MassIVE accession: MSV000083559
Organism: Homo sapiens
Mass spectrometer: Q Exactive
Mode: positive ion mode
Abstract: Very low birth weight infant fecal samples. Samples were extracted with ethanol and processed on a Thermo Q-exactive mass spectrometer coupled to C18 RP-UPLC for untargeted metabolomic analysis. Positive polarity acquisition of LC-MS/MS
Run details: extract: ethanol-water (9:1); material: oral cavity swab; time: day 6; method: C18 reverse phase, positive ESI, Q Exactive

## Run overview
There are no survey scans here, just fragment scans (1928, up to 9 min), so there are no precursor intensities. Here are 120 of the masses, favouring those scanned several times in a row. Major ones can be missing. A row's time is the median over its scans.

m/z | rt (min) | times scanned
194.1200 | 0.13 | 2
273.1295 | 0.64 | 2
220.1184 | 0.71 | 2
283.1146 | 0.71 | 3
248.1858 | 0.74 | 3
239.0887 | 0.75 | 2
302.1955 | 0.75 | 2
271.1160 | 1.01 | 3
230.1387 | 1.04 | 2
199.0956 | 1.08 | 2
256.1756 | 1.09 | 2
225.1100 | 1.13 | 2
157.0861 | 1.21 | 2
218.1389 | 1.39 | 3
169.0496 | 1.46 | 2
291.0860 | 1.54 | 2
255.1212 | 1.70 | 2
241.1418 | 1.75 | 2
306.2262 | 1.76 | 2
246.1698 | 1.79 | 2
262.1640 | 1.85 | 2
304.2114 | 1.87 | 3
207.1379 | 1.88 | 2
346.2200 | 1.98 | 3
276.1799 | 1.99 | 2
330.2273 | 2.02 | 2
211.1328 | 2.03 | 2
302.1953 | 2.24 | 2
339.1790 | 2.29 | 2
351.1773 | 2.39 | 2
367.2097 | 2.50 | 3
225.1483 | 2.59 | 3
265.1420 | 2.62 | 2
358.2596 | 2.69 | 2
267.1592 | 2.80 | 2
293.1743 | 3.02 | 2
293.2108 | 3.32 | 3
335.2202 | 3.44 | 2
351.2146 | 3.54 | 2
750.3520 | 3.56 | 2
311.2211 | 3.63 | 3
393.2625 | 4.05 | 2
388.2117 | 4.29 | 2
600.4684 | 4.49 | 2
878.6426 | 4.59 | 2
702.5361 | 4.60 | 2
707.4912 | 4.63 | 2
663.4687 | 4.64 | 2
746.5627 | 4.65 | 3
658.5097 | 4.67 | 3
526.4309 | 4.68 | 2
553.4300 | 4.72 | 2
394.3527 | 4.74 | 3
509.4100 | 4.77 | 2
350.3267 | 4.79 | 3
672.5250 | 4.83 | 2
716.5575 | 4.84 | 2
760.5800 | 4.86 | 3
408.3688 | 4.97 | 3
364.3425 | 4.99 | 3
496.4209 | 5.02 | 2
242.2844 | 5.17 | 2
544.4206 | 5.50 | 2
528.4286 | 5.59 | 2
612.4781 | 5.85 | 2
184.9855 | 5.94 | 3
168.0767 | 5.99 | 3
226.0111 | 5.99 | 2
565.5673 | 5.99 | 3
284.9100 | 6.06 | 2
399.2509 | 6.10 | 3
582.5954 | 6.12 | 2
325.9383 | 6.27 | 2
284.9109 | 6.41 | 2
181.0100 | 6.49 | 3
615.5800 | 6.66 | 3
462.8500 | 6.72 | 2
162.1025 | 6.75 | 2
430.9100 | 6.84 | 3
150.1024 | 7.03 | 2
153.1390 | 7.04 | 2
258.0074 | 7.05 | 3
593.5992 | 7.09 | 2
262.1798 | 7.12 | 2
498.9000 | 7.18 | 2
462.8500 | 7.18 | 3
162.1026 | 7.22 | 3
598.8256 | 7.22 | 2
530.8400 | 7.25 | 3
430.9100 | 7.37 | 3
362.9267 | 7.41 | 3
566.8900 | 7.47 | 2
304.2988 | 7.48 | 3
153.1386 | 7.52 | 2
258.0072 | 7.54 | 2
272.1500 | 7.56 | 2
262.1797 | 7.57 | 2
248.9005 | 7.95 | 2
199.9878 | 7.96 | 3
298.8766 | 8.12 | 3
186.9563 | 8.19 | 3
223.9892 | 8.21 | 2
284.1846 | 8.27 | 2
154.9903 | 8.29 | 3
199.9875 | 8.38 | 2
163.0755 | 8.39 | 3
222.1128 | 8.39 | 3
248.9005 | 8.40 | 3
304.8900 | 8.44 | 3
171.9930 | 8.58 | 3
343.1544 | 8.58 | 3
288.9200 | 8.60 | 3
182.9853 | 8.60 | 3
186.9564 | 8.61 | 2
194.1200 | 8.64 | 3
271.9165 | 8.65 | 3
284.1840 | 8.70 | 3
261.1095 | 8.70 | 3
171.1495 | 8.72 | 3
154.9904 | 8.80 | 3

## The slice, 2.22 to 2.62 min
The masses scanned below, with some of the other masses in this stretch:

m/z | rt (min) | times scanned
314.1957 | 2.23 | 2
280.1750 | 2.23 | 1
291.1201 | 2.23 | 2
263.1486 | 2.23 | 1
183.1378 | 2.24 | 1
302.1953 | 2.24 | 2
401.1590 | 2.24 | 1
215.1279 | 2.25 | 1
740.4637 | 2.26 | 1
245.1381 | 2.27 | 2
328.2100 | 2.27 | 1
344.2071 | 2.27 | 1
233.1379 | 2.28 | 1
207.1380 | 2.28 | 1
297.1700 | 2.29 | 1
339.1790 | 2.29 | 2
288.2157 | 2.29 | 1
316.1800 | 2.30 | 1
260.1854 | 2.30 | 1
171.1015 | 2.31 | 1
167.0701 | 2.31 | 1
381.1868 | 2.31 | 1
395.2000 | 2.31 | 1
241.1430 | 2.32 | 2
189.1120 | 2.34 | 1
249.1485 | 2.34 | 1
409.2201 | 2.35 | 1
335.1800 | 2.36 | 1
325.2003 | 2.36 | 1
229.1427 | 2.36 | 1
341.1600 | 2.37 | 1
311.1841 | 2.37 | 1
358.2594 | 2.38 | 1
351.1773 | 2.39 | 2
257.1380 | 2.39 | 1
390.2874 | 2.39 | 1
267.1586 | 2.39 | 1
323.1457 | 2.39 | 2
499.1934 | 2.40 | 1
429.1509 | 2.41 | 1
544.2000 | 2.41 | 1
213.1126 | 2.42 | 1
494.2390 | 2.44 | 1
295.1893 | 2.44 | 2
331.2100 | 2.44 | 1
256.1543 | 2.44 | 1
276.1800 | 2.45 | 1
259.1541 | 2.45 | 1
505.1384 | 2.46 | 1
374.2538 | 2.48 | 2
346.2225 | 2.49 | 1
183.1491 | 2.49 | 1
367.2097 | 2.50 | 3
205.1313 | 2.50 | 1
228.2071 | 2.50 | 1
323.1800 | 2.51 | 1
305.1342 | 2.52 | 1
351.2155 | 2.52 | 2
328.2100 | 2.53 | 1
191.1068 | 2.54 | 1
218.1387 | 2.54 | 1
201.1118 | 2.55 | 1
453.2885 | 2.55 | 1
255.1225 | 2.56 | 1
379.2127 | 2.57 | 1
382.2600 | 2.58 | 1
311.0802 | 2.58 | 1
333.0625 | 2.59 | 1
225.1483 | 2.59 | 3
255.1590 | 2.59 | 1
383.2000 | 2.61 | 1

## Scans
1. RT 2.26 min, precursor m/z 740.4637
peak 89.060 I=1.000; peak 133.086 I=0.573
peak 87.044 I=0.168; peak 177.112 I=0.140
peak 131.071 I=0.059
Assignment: [M+NH4]+ of C32H66O17, probably HO-PEG16-OH, OCCOCCOCCOCCOCCOCCOCCOCCOCCOCCOCCOCCOCCOCCOCCOCCO. Confidence 0.84. Likely class: Organooxygen compounds.
Peak formulas, by exact mass:
- 177.112: C8H17O4+ (*CCOCCOCCOCCO)
- 133.086: C6H13O3+ (*CCOCCOCCO)
- 131.071: C6H11O3+
- 89.060: C4H9O2+ (*CCOCCO)
- 87.044: C4H7O2+
Ranked candidates for C32H66O17 [M+NH4]+:
- HO-PEG16-OH, OCCOCCOCCOCCOCCOCCOCCOCCOCCOCCOCCOCCOCCOCCOCCOCCO 0.84
- other 0.16

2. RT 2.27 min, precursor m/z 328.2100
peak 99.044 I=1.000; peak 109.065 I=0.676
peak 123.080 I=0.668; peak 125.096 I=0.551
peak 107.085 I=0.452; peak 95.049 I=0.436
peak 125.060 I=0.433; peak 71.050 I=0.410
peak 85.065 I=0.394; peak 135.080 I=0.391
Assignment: Likely formula C17H26O5 ([M+NH4]+, ion C17H30NO5+). This scan alone may not settle the call. Confidence 0.74.
Peak formulas, by exact mass:
- 135.080: C9H11O+
- 125.096: C8H13O+
- 125.060: C7H9O2+
- 123.080: C8H11O+
- 109.065: C7H9O+
- 107.085: C8H11+
- 99.044: C5H7O2+
- 95.049: C6H7O+
- 85.065: C5H9O+
- 71.050: C4H7O+

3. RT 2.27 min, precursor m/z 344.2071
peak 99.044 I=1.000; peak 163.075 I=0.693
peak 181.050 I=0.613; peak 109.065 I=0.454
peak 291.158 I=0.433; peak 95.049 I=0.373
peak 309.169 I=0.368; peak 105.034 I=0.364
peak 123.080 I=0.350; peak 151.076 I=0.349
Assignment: Best ion formula, uncertain: C17H30NO6+. This scan alone may not settle the call. Confidence 0.82.
Peak formulas, by exact mass:
- 309.169: C17H25O5+ loss of H2O + NH3
- 291.158: C17H23O4+ loss of 2 H2O + NH3
- 181.050: C9H9O4+
- 163.075: C10H11O2+
- 151.076: C9H11O2+
- 123.080: C8H11O+
- 109.065: C7H9O+
- 105.034: C7H5O+
- 99.044: C5H7O2+
- 95.049: C6H7O+

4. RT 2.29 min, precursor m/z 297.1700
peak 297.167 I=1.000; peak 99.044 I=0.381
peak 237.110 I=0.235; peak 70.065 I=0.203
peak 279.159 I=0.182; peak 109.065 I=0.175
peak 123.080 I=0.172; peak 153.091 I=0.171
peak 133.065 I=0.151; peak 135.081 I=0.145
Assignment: Neutral losses: H2O to 279.159. Small ions: 135.081 C9H11O+, 123.080 C8H11O+, 109.065 C7H9O+, 99.044 C5H7O2+, 70.065 C4H8N+. No formula scored well. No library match.

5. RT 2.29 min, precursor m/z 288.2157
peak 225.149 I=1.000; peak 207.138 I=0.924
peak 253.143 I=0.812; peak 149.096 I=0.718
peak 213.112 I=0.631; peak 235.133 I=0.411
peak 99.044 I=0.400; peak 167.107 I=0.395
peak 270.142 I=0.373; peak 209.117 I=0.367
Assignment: Best ion formula, uncertain: C15H30NO4+. This scan alone may not settle the call. Confidence 0.75.
Peak formulas, by exact mass:
- 225.149: C13H21O3+
- 207.138: C13H19O2+
- 149.096: C10H13O+
- 99.044: C5H7O2+

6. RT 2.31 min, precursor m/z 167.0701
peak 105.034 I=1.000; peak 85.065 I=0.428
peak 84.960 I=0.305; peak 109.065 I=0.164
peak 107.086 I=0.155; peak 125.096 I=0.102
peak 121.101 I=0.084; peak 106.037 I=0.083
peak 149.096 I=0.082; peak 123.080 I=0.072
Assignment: [M+H]+ of C9H10O3; a weak lead is 2-Hydroxyethyl benzoate, O=C(OCCO)c1ccccc1 or something close to it. Confidence 0.50.
Peak formulas, by exact mass:
- 123.080: C8H11O+ loss of CO2
- 109.065: C7H9O+ loss of C2H2O2
- 105.034: C7H5O+ loss of C2H6O2
- 85.065: C5H9O+ loss of C4H2O2
Ranked candidates for C9H10O3 [M+H]+:
- 2-Hydroxyethyl benzoate, O=C(OCCO)c1ccccc1 0.18
- other 0.82

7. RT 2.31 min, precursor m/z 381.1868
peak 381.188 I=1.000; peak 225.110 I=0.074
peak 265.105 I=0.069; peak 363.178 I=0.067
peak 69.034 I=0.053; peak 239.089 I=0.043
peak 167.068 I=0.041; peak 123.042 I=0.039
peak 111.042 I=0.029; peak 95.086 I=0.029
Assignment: Likely formula C18H30O7 ([M+Na]+, ion C18H30NaO7+). This scan alone may not settle the call. Confidence 0.74.
Peak formulas, by exact mass:
- 381.188: C18H30NaO7+ precursor
- 363.178: C18H28NaO6+ loss of H2O
- 265.105: C12H18NaO5+
- 239.089: C10H16NaO5+
- 225.110: C10H18NaO4+
- 167.068: C7H12NaO3+
- 123.042: C5H8NaO2+
- 111.042: C4H8NaO2+
- 95.086: C7H11+
- 69.034: C4H5O+

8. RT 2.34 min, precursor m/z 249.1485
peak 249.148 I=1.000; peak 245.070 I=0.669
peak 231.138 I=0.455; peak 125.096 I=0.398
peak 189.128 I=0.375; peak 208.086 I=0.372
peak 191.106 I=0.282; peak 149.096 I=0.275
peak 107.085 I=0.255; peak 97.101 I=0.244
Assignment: Composition C15H21O3+; not identified further. Confidence 0.95.
Peak formulas, by exact mass:
- 249.148: C15H21O3+ precursor
- 231.138: C15H19O2+ loss of H2O
- 191.106: C12H15O2+ loss of C3H6O
- 189.128: C13H17O+ loss of C2H4O2
- 149.096: C10H13O+
- 125.096: C8H13O+
- 107.085: C8H11+
- 97.101: C7H13+

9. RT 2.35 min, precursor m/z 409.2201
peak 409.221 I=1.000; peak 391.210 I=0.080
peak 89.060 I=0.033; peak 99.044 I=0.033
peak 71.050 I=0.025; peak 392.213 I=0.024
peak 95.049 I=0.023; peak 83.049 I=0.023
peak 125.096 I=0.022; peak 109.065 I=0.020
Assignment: Likely formula C20H34O7 ([M+Na]+, ion C20H34NaO7+). Confidence 0.90.
Peak formulas, by exact mass:
- 409.221: C20H34NaO7+ precursor
- 391.210: C20H32NaO6+ loss of H2O
- 125.096: C8H13O+
- 109.065: C7H9O+
- 99.044: C5H7O2+
- 95.049: C6H7O+
- 89.060: C4H9O2+
- 83.049: C5H7O+
- 71.050: C4H7O+

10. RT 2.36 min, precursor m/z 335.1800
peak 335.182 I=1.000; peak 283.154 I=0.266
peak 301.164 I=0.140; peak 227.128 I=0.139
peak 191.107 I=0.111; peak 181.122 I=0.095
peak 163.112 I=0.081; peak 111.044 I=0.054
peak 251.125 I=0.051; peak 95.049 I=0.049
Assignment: Small ions: 163.112 C11H15O+, 95.049 C6H7O+. No formula scored well. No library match.

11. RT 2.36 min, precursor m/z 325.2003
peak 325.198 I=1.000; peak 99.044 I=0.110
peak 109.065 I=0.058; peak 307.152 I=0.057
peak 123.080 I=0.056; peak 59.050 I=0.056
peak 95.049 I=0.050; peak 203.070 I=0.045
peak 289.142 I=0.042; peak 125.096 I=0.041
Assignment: Small ions: 125.096 C8H13O+, 99.044 C5H7O2+, 95.049 C6H7O+, 59.050 C3H7O+. No formula scored well. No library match.

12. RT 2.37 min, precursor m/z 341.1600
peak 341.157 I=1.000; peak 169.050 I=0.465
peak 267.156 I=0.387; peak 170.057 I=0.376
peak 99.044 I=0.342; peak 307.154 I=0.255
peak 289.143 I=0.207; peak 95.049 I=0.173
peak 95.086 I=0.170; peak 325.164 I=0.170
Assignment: Small ions: 99.044 C5H7O2+, 95.086 C7H11+, 95.049 C6H7O+. No formula scored well. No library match.

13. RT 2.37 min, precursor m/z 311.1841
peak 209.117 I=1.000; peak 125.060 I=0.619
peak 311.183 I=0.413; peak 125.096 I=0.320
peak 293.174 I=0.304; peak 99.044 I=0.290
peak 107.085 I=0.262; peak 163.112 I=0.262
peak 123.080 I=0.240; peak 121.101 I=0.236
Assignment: Best ion formula, uncertain: C17H27O5+. This scan alone may not settle the call. Confidence 0.75.
Peak formulas, by exact mass:
- 311.183: C17H27O5+ precursor
- 293.174: C17H25O4+ loss of H2O
- 209.117: C12H17O3+
- 163.112: C11H15O+
- 125.096: C8H13O+
- 125.060: C7H9O2+
- 123.080: C8H11O+
- 121.101: C9H13+
- 107.085: C8H11+
- 99.044: C5H7O2+

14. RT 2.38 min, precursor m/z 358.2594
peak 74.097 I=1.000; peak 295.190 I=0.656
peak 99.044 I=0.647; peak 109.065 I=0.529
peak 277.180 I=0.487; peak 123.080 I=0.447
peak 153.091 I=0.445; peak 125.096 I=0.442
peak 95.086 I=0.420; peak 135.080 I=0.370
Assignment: Best ion formula, uncertain: C19H36NO5+. Confidence 0.81.
Peak formulas, by exact mass:
- 295.190: C17H27O4+
- 277.180: C17H25O3+
- 153.091: C9H13O2+
- 135.080: C9H11O+
- 125.096: C8H13O+
- 123.080: C8H11O+
- 109.065: C7H9O+
- 99.044: C5H7O2+
- 95.086: C7H11+

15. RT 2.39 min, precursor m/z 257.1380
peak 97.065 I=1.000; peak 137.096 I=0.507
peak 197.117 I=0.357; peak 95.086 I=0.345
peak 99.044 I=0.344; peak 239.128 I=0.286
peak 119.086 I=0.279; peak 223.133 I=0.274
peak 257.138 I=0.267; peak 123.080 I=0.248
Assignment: Composition C13H21O5+; not identified further. Confidence 1.00.
Peak formulas, by exact mass:
- 257.138: C13H21O5+ precursor
- 239.128: C13H19O4+ loss of H2O
- 197.117: C11H17O3+ loss of C2H4O2
- 137.096: C9H13O+
- 123.080: C8H11O+
- 119.086: C9H11+
- 99.044: C5H7O2+
- 97.065: C6H9O+
- 95.086: C7H11+

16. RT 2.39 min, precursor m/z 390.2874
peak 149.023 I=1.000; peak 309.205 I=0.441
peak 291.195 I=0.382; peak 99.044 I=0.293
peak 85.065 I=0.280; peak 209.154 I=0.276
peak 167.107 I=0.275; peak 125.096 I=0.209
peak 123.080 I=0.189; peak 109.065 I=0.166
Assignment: Best ion formula, uncertain: C20H40NO6+. This scan alone may not settle the call. Confidence 0.85.
Peak formulas, by exact mass:
- 309.205: C18H29O4+
- 291.195: C18H27O3+
- 209.154: C13H21O2+
- 167.107: C10H15O2+
- 149.023: C8H5O3+
- 125.096: C8H13O+
- 123.080: C8H11O+
- 109.065: C7H9O+
- 99.044: C5H7O2+
- 85.065: C5H9O+

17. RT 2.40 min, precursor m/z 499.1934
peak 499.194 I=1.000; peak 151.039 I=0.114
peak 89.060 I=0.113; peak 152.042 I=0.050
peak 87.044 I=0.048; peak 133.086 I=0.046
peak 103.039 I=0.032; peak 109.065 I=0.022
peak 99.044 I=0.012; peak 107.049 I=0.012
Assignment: Likely formula C25H32O9 ([M+Na]+, ion C25H32NaO9+). Another ion of the same compound would help confirm this. Confidence 0.91.
Peak formulas, by exact mass:
- 499.194: C25H32NaO9+ precursor
- 151.039: C8H7O3+
- 133.086: C6H13O3+
- 109.065: C7H9O+
- 107.049: C7H7O+
- 103.039: C4H7O3+
- 99.044: C5H7O2+
- 89.060: C4H9O2+
- 87.044: C4H7O2+

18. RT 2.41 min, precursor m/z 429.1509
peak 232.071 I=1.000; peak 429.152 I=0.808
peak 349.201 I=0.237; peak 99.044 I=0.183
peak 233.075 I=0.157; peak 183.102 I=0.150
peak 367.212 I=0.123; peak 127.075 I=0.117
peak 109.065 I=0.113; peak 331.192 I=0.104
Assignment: Likely formula C21H26O8 ([M+Na]+, ion C21H26NaO8+). Confidence 0.91.
Peak formulas, by exact mass:
- 429.152: C21H26NaO8+ precursor
- 232.071: C11H13NaO4+•
- 183.102: C10H15O3+
- 127.075: C7H11O2+
- 109.065: C7H9O+
- 99.044: C5H7O2+
Ranked candidates for C21H26O8 [M+Na]+:
- COc1cc(C(O)C(CO)Oc2c(OC)cc(C=CCO)cc2OC)ccc1O 0.15
- other 0.85

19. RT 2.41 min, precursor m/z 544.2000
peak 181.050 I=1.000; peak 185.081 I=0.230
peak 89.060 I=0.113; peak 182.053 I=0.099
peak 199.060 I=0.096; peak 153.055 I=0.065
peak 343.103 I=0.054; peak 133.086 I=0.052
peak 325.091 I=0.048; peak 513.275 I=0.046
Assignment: [M+NH4]+ of C24H30O13; a weak lead is COc1cc(C(=O)OCC2OC(Oc3cc(OC)c(OC)c(OC)c3)C(O)C(O)C2O)cc(OC)c1O or something close to it. Confidence 0.53. Likely class: Tannins.
Peak formulas, by exact mass:
- 343.103: C15H19O9+
- 325.091: C15H17O8+
- 199.060: C9H11O5+
- 185.081: C9H13O4+
- 181.050: C9H9O4+
- 153.055: C8H9O3+
- 133.086: C6H13O3+
- 89.060: C4H9O2+
Ranked candidates for C24H30O13 [M+NH4]+:
- COc1cc(C(=O)OCC2OC(Oc3cc(OC)c(OC)c(OC)c3)C(O)C(O)C2O)cc(OC)c1O 0.38
- other 0.62

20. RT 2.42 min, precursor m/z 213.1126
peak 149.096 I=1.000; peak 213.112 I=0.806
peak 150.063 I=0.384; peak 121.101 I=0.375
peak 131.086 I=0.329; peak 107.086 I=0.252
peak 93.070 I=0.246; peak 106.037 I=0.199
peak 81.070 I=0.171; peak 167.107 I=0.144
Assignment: Likely formula C11H16O4 ([M+H]+, ion C11H17O4+). Confidence 0.82.
Peak formulas, by exact mass:
- 213.112: C11H17O4+ precursor
- 167.107: C10H15O2+ loss of CH2O2
- 149.096: C10H13O+ loss of CH2O2 + H2O
- 131.086: C10H11+
- 121.101: C9H13+ loss of C2H4O4
- 107.086: C8H11+
- 93.070: C7H9+
- 81.070: C6H9+

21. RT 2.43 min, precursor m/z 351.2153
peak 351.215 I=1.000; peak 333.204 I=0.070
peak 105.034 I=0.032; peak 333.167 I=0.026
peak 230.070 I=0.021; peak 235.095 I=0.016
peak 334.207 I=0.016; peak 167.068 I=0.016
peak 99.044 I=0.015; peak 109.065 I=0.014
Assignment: Best ion formula, uncertain: C18H32NaO5+. Confidence 0.56.
Peak formulas, by exact mass:
- 351.215: C18H32NaO5+ precursor
- 333.204: C18H30NaO4+ loss of H2O
- 235.095: C11H16NaO4+
- 167.068: C7H12NaO3+
- 109.065: C7H9O+
- 105.034: C7H5O+
- 99.044: C5H7O2+

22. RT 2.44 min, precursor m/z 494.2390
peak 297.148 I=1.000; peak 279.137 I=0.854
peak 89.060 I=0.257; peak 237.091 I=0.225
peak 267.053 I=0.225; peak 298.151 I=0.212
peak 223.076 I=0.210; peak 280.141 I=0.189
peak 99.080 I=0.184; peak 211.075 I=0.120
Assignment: Elutes with scan 17, and the two masses fit one molecule, C25H32O9, as [M+Na]+ there and [M+NH4]+ here. The ion is then C25H36NO9+.
Peak formulas, by exact mass:
- 297.148: C19H21O3+
- 267.053: C15H9NO4+•
- 237.091: C16H13O2+
- 223.076: C15H11O2+
- 211.075: C14H11O2+
- 99.080: C6H11O+
- 89.060: C4H9O2+

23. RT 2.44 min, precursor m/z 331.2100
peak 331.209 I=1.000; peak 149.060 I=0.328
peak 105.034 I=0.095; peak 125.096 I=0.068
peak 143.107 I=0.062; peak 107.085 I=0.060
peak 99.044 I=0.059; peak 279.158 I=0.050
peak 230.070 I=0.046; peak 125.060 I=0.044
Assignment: Best ion formula, uncertain: C15H32NaO6+. Another ion of the same compound would help confirm this. Confidence 0.70.
Peak formulas, by exact mass:
- 331.209: C15H32NaO6+ precursor
- 143.107: C8H15O2+
- 125.096: C8H13O+
- 125.060: C7H9O2+
- 107.085: C8H11+
- 105.034: C7H5O+
- 99.044: C5H7O2+

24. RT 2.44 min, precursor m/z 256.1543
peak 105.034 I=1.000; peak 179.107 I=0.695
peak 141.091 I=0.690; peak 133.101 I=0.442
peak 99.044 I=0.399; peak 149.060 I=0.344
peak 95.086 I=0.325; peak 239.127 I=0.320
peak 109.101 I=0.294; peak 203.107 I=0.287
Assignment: Composition C13H22NO4+; not identified further. Confidence 0.93.
Peak formulas, by exact mass:
- 239.127: C13H19O4+ loss of NH3
- 203.107: C13H15O2+ loss of 2 H2O + NH3
- 179.107: C11H15O2+ loss of C2H7NO2
- 141.091: C8H13O2+
- 133.101: C10H13+
- 109.101: C8H13+
- 105.034: C7H5O+
- 99.044: C5H7O2+
- 95.086: C7H11+

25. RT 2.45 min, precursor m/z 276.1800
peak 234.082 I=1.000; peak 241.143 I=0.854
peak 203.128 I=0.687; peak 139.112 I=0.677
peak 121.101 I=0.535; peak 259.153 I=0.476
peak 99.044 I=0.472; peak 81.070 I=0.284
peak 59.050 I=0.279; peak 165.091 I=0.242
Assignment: Likely formula C13H22O5 ([M+NH4]+, ion C13H26NO5+). Confidence 0.88.
Peak formulas, by exact mass:
- 241.143: C13H21O4+ loss of H2O + NH3
- 203.128: C10H19O4+ loss of C3H7NO
- 165.091: C10H13O2+
- 139.112: C9H15O+
- 121.101: C9H13+
- 99.044: C5H7O2+
- 81.070: C6H9+
- 59.050: C3H7O+
Ranked candidates for C13H22O5 [M+NH4]+:
- 10-(oxiran-2-ylmethoxy)-10-oxodecanoic acid, O=C(O)CCCCCCCCC(=O)OCC1CO1 0.38
- O=C1CCCCCCCCC(=O)OCC(O)CO1 (in silico) 0.04
- O=C1CCCCCCCCC(=O)OC(CO)CO1 (in silico) 0.03
- other 0.55

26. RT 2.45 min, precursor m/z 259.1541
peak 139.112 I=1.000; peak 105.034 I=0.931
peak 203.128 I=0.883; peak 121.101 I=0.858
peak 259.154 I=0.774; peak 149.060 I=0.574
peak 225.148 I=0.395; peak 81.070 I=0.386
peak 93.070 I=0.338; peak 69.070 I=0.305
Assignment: Appears at about the same time as scan 25, and together they fit one molecule, C13H22O5, as [M+NH4]+ there and [M+H]+ here. The ion is then C13H23O5+.
Peak formulas, by exact mass:
- 259.154: C13H23O5+ precursor
- 203.128: C10H19O4+ loss of C3H4O
- 139.112: C9H15O+
- 121.101: C9H13+
- 105.034: C7H5O+
- 93.070: C7H9+
- 81.070: C6H9+
- 69.070: C5H9+

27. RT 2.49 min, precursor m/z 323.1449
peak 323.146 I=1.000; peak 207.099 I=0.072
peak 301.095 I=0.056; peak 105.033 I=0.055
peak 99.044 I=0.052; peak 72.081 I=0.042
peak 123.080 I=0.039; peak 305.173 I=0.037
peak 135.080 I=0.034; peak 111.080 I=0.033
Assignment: Likely formula C15H24O6 ([M+Na]+, ion C15H24NaO6+). Confidence 0.79.
Peak formulas, by exact mass:
- 323.146: C15H24NaO6+ precursor
- 207.099: C10H16NaO3+
- 135.080: C9H11O+
- 123.080: C8H11O+
- 111.080: C7H11O+
- 105.033: C7H5O+
- 99.044: C5H7O2+

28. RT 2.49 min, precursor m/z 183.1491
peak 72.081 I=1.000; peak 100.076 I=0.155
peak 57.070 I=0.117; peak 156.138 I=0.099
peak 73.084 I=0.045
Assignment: Composition C10H19N2O+; not identified further. Confidence 1.00.
Peak formulas, by exact mass:
- 156.138: C9H18NO+ loss of HCN
- 100.076: C5H10NO+ loss of C5H9N
- 72.081: C4H10N+
- 57.070: C4H9+

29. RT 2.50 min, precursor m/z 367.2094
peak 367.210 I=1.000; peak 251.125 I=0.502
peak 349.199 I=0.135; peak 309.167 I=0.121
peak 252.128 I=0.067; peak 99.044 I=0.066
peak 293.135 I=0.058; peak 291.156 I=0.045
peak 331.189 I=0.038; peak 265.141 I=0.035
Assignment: Probably not a sample metabolite as such: magnesium adduct ion, MgC16H36O5Cl+. Confidence 0.67.

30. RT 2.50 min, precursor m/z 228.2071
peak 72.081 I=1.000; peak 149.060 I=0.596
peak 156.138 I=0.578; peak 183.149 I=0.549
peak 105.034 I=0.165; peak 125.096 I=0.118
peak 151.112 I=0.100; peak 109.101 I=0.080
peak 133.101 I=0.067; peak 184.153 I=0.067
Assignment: Best ion formula, uncertain: C12H26N3O+. This scan alone may not settle the call. Confidence 0.90.
Peak formulas, by exact mass:
- 183.149: C10H19N2O+ loss of C2H7N
- 156.138: C9H18NO+ loss of C3H8N2
- 125.096: C8H13O+
- 109.101: C8H13+
- 105.034: C7H5O+
- 72.081: C4H10N+

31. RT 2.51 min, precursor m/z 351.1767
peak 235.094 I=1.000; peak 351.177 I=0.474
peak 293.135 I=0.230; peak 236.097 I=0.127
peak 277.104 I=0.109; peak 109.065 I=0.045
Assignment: Likely formula C17H28O6 ([M+Na]+, ion C17H28NaO6+). Confidence 0.89.
Peak formulas, by exact mass:
- 351.177: C17H28NaO6+ precursor
- 293.135: C14H22NaO5+ loss of C3H6O
- 277.104: C13H18NaO5+ loss of C4H10O
- 235.094: C11H16NaO4+
- 109.065: C7H9O+

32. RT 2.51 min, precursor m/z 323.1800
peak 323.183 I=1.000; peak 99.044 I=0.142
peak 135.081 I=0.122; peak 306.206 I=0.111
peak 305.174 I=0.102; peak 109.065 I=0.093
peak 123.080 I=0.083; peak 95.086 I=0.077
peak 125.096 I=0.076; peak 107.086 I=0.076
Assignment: Small ions: 135.081 C9H11O+, 109.065 C7H9O+, 107.086 C8H11+, 95.086 C7H11+. No formula scored well. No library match.

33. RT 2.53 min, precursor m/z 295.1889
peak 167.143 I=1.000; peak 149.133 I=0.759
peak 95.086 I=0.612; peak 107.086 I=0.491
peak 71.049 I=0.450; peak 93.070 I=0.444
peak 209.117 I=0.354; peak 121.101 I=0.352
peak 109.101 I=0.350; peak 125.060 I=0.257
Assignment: Likely formula C17H26O4 ([M+H]+, ion C17H27O4+). Confidence 0.75.
Peak formulas, by exact mass:
- 209.117: C12H17O3+ loss of C5H10O
- 167.143: C11H19O+
- 149.133: C11H17+
- 125.060: C7H9O2+
- 121.101: C9H13+
- 109.101: C8H13+
- 107.086: C8H11+
- 95.086: C7H11+
- 93.070: C7H9+
- 71.049: C4H7O+

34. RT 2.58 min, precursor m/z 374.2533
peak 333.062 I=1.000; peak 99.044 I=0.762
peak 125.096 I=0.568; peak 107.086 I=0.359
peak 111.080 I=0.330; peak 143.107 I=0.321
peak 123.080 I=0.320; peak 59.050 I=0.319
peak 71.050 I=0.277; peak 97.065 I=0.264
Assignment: Likely formula C19H32O6 ([M+NH4]+, ion C19H36NO6+). Confidence 0.90.
Peak formulas, by exact mass:
- 143.107: C8H15O2+
- 125.096: C8H13O+
- 123.080: C8H11O+
- 111.080: C7H11O+
- 107.086: C8H11+
- 99.044: C5H7O2+
- 97.065: C6H9O+
- 71.050: C4H7O+
- 59.050: C3H7O+

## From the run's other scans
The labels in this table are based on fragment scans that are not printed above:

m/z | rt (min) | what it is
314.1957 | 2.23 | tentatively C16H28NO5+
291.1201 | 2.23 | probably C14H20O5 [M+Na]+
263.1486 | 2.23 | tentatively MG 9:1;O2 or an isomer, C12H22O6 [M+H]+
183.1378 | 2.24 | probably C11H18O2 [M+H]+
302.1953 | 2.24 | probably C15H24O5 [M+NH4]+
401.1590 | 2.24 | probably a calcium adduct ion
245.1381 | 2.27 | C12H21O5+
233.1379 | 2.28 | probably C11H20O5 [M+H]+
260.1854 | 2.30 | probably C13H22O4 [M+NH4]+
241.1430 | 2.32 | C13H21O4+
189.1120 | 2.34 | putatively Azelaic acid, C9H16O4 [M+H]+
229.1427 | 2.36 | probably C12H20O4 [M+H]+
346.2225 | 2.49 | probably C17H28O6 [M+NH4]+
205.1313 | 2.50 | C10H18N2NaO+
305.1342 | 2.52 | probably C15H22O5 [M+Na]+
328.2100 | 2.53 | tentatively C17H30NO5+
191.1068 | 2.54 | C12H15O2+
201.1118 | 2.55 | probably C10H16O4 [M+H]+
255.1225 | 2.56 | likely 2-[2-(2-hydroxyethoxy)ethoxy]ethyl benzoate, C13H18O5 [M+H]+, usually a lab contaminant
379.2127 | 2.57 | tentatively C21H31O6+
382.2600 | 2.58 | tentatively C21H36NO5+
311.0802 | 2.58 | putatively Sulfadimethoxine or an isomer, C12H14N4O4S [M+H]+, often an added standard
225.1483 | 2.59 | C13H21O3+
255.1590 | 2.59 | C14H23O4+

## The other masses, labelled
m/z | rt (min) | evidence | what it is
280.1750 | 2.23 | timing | probably [M+NH4]+ of the molecule that gives 263.1486 (tentatively MG 9:1;O2 or an isomer)
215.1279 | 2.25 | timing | probably [M+H-H2O]+ of the molecule that gives 233.1379 (C11H20O5)
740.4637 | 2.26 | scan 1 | likely HO-PEG16-OH, C32H66O17 [M+NH4]+, usually a lab contaminant
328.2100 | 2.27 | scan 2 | probably C17H26O5 [M+NH4]+
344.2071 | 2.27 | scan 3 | tentatively C17H30NO6+
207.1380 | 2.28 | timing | probably [M+H-2H2O]+ of the molecule that gives 260.1854 (C13H22O4)
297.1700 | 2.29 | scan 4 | unlabelled
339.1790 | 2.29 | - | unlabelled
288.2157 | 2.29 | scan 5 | tentatively C15H30NO4+
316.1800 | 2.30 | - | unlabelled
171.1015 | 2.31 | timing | probably [M+H-H2O]+ of the molecule that gives 189.1120 (putatively Azelaic acid)
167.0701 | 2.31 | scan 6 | tentatively 2-Hydroxyethyl benzoate or an isomer, C9H10O3 [M+H]+, usually a lab contaminant
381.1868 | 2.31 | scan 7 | probably C18H30O7 [M+Na]+
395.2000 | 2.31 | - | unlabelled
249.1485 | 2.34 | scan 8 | C15H21O3+
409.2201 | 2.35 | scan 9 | probably C20H34O7 [M+Na]+
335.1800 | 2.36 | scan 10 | unlabelled
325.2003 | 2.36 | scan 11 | unlabelled
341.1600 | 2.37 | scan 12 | unlabelled
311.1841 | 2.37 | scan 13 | tentatively C17H27O5+
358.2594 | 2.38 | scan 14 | tentatively C19H36NO5+
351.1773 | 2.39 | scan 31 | probably C17H28O6 [M+Na]+
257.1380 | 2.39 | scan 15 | C13H21O5+
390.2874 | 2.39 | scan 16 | tentatively C20H40NO6+
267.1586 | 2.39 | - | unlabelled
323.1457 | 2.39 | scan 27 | probably C15H24O6 [M+Na]+
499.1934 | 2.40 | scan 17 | probably C25H32O9 [M+Na]+
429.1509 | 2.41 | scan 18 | probably C21H26O8 [M+Na]+
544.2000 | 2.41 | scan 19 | tentatively COc1cc(C(=O)OCC2OC(Oc3cc(OC)c(OC)c(OC)c3)C(O)C(O)C2O)cc(OC)c1O or an isomer, C24H30O13 [M+NH4]+
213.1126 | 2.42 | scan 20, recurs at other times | probably C11H16O4 [M+H]+ (perhaps background, or a peak's tail)
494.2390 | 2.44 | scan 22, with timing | probably [M+NH4]+ of the molecule that gives 499.1934 (C25H32O9)
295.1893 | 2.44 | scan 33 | probably C17H26O4 [M+H]+
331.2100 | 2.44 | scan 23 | tentatively C15H32NaO6+
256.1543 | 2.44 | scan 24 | C13H22NO4+
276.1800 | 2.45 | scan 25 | probably C13H22O5 [M+NH4]+
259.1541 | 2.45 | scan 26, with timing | probably [M+H]+ of the molecule that gives 276.1800 (C13H22O5)
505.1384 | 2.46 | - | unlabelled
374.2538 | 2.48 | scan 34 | probably C19H32O6 [M+NH4]+
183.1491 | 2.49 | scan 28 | C10H19N2O+
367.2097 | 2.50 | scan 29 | probably a magnesium adduct ion
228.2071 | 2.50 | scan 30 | tentatively C12H26N3O+
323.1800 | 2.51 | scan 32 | unlabelled
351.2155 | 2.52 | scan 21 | tentatively C18H32NaO5+
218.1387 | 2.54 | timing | probably [M+NH4]+ of the molecule that gives 201.1118 (C10H16O4)
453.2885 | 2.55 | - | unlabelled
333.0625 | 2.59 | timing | probably [M+Na]+ of the molecule that gives 311.0802 (putatively Sulfadimethoxine or an isomer), often an added standard
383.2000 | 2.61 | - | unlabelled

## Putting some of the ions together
- At 2.23 min, 2 masses probably come from one molecule, tentatively MG 9:1;O2 or an isomer (C12H22O6): 263.1486 [M+H]+ and 280.1750 [M+NH4]+.
- At 2.28 min, 2 masses probably come from one molecule, C11H20O5: 233.1379 [M+H]+ and 215.1279 [M+H-H2O]+.
- At 2.30 min, 2 masses probably come from one molecule, C13H22O4: 260.1854 [M+NH4]+ and 207.1380 [M+H-2H2O]+.
- At 2.34 min, 2 masses probably come from one molecule, putatively Azelaic acid (C9H16O4): 189.1120 [M+H]+ and 171.1015 [M+H-H2O]+.
- At 2.40 min, 2 masses probably come from one molecule, C25H32O9: 499.1934 [M+Na]+ and 494.2390 [M+NH4]+.
- At 2.45 min, 2 masses probably come from one molecule, C13H22O5: 276.1800 [M+NH4]+ and 259.1541 [M+H]+.
- At 2.55 min, 2 masses probably come from one molecule, C10H16O4: 201.1118 [M+H]+ and 218.1387 [M+NH4]+.
- At 2.58 min, 2 masses probably come from one molecule, putatively Sulfadimethoxine or an isomer (C12H14N4O4S), often an added standard: 311.0802 [M+H]+ and 333.0625 [M+Na]+.